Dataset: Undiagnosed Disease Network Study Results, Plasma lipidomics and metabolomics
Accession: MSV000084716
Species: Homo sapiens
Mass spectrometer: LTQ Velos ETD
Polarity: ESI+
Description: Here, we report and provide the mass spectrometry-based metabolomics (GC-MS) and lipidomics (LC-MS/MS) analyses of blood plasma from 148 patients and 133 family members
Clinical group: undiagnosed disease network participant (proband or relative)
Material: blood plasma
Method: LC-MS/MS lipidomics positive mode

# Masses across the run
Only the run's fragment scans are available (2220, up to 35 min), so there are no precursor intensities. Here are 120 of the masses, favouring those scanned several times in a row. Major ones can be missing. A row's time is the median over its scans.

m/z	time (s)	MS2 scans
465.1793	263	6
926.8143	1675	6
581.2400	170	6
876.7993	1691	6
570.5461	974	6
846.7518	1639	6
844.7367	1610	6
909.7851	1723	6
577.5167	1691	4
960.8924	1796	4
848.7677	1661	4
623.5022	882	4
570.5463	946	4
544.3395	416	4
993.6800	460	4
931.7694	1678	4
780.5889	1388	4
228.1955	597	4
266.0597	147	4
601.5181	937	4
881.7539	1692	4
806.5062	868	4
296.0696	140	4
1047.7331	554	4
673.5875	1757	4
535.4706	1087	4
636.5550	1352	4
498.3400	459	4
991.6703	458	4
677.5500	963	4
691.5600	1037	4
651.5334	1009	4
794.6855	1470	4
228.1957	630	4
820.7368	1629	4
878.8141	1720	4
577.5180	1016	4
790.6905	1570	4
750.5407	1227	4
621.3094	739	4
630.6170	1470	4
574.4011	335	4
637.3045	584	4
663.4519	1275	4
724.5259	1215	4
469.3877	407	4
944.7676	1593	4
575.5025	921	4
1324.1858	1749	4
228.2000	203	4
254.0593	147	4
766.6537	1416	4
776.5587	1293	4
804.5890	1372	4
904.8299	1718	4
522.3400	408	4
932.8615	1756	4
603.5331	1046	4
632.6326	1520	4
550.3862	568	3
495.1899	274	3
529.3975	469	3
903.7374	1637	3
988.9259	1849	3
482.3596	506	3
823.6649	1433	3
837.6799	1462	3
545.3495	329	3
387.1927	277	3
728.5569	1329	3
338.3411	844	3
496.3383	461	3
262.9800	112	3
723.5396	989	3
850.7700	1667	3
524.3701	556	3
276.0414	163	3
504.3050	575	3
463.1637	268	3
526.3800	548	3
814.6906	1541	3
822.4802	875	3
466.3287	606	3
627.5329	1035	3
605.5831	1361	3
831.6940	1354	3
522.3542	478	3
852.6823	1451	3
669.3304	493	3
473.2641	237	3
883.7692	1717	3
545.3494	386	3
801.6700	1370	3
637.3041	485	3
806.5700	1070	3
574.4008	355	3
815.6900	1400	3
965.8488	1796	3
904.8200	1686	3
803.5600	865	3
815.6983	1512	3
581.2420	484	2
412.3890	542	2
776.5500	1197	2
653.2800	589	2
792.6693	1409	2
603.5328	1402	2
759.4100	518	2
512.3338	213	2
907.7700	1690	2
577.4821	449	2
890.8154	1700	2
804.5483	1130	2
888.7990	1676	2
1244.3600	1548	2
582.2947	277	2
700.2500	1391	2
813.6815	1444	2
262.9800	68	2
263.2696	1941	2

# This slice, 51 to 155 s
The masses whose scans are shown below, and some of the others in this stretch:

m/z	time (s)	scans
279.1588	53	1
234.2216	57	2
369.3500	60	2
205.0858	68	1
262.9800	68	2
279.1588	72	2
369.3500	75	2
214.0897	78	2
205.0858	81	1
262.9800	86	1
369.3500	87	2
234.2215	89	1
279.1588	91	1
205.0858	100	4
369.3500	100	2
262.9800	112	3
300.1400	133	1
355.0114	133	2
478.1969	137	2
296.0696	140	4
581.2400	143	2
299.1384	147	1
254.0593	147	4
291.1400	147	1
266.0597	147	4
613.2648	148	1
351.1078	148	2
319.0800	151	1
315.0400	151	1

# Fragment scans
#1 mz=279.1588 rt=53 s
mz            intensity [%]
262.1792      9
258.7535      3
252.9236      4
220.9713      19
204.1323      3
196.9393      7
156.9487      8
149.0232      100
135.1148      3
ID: Ion C16H23O4+, likely [M+H]+ of C16H22O4; structure open. Class: Benzene and substituted derivatives.
Fragment ions:
149.0232: C8H5O3+

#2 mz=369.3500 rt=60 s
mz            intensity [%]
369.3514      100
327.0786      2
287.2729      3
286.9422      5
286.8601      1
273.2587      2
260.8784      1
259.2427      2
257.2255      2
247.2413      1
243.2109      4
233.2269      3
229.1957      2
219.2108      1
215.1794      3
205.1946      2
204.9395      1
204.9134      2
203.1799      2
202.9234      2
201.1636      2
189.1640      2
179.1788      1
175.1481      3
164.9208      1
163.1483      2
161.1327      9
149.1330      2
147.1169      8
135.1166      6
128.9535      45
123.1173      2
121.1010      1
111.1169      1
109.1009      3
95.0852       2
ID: Tentative composition C27H45+. A better scan would help confirm this.

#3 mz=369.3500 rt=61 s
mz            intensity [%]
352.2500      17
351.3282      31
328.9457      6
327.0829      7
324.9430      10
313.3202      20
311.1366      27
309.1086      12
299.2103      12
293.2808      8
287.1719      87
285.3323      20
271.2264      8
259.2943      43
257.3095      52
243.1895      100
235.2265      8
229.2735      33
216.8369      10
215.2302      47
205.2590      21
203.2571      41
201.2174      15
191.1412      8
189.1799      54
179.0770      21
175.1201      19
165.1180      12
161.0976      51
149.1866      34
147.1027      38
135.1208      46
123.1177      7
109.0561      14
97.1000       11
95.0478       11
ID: Tentative composition C27H45+. A better scan would help confirm this. Much of the strong signal is not assigned to this ion.

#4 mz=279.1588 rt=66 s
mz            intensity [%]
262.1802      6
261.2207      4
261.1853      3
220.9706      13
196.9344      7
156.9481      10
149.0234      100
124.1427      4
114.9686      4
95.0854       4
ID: Ion C16H23O4+, likely [M+H]+ of C16H22O4; structure open. Class: Benzene and substituted derivatives.
Fragment ions:
149.0234: C8H5O3+
95.0854: C7H11+

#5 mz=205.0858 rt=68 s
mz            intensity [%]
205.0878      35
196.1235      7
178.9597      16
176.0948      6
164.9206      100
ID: Likely inorganic or metal-containing ion. A better scan would help confirm this.

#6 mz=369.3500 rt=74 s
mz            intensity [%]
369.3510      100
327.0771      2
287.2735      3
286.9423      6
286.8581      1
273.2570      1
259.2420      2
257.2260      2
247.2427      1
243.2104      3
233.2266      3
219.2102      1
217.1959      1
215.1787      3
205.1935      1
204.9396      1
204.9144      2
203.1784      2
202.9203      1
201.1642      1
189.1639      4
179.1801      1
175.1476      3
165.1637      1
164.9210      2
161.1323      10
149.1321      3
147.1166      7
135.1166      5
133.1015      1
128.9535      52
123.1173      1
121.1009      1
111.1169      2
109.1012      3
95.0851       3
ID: Tentative composition C27H45+. A better scan would help confirm this.

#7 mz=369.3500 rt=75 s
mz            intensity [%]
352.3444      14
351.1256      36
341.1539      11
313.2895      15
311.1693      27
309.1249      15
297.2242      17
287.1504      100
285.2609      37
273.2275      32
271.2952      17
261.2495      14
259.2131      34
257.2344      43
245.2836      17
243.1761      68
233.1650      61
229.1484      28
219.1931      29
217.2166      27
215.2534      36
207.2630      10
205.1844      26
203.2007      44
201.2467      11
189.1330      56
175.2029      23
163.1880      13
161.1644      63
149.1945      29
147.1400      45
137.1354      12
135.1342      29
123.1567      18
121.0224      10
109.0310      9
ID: Tentative composition C27H45+. A better scan would help confirm this. Much of the strong signal is not assigned to this ion.

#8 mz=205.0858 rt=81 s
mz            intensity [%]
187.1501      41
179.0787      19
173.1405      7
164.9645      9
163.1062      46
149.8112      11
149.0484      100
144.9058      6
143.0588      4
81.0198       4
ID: Tentative composition C12H13O3+. A better scan would help confirm this. Much of the strong signal is not assigned to this ion.

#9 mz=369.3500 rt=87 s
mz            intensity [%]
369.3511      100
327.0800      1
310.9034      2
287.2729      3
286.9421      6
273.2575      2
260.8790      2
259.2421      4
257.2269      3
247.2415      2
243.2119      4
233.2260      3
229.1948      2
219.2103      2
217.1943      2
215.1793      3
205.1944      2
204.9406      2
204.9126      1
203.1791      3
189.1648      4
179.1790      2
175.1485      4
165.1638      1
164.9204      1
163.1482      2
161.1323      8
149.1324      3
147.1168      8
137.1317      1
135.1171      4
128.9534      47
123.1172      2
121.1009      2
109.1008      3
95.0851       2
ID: Tentative composition C27H45+. A better scan would help confirm this.

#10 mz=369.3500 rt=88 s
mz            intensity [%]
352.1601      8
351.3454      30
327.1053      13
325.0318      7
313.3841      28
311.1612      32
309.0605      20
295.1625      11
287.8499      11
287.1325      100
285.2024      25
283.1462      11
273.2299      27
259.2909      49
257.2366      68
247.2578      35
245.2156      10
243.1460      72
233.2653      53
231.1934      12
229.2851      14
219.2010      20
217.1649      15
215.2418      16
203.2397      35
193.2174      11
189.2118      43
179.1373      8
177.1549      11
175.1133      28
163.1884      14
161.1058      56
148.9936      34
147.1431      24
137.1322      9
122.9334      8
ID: Tentative composition C27H45+. A better scan would help confirm this. Much of the strong signal is not assigned to this ion.

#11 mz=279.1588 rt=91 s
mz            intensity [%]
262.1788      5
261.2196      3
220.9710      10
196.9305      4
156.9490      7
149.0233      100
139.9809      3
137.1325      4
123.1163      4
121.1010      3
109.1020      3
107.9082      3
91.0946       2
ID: Ion C16H23O4+, likely [M+H]+ of C16H22O4; structure open. Class: Benzene and substituted derivatives.
Fragment ions:
149.0233: C8H5O3+
123.1163: C9H15+

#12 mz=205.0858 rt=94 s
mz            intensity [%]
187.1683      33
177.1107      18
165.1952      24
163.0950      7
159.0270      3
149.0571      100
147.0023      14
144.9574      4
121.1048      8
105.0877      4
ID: Likely siloxane background ion. A better scan would help confirm this.

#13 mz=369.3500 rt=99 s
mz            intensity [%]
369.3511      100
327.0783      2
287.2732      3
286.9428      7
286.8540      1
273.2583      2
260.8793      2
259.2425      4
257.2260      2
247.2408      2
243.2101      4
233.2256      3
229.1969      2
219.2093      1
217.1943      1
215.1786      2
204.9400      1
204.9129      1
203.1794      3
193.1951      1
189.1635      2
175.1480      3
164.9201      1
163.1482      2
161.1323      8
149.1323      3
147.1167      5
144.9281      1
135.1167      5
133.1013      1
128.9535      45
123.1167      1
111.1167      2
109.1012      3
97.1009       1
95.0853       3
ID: Tentative composition C27H45+. A better scan would help confirm this.

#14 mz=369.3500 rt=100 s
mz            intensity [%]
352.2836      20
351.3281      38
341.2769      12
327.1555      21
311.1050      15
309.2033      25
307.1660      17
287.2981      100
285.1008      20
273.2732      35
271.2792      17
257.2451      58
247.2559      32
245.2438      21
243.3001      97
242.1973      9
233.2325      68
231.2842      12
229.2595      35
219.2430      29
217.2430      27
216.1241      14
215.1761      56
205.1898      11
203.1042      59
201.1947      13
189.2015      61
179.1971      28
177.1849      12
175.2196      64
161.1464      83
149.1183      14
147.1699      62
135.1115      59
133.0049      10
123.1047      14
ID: Tentative composition C27H45+. A better scan would help confirm this. Much of the strong signal is not assigned to this ion.

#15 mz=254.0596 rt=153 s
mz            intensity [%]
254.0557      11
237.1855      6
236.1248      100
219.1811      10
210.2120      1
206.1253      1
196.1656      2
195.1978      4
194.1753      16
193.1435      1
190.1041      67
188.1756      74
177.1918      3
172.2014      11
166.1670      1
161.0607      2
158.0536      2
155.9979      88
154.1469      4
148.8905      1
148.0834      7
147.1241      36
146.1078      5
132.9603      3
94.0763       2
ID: Composition C10H12N3O3S+; not identified further. A better scan would help confirm this. Much of the strong signal is not assigned to this ion.

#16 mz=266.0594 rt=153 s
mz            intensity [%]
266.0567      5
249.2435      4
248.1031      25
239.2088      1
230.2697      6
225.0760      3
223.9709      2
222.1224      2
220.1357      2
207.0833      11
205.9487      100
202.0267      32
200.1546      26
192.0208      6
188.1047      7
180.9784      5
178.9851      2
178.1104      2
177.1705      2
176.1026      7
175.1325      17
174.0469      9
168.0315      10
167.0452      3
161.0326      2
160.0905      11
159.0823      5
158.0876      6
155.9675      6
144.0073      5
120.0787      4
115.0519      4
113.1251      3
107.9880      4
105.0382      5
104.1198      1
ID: Composition C11H12N3O3S+; not identified further. A better scan would help confirm this. Much of the strong signal is not assigned to this ion.

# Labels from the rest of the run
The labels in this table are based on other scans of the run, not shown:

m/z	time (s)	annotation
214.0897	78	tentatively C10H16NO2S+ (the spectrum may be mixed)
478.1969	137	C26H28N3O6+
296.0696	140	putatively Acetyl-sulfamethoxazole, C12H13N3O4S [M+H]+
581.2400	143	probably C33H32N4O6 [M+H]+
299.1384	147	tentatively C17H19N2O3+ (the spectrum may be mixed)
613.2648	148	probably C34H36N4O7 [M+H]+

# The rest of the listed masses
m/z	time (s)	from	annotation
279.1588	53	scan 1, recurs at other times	probably C16H22O4 [M+H]+ (perhaps background, or a peak's tail)
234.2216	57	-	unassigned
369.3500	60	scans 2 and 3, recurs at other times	tentatively C27H45+ (perhaps background, or a peak's tail)
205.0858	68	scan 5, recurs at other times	probably an inorganic or metal-containing ion (perhaps background, or a peak's tail)
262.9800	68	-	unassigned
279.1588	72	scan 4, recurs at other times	probably C16H22O4 [M+H]+ (perhaps background, or a peak's tail)
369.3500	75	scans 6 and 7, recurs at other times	tentatively C27H45+ (perhaps background, or a peak's tail)
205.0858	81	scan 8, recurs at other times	tentatively C12H13O3+ (the spectrum may be mixed) (perhaps background, or a peak's tail)
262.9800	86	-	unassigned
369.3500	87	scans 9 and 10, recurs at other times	tentatively C27H45+ (perhaps background, or a peak's tail)
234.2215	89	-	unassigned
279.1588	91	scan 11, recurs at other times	probably C16H22O4 [M+H]+ (perhaps background, or a peak's tail)
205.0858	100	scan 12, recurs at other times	probably a siloxane background ion (perhaps background, or a peak's tail)
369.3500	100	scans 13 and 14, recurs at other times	tentatively C27H45+ (perhaps background, or a peak's tail)
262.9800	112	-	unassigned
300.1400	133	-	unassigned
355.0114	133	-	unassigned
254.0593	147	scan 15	probably C10H12N3O3S+ (the spectrum may be mixed)
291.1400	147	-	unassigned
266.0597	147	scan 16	probably C11H12N3O3S+ (the spectrum may be mixed)
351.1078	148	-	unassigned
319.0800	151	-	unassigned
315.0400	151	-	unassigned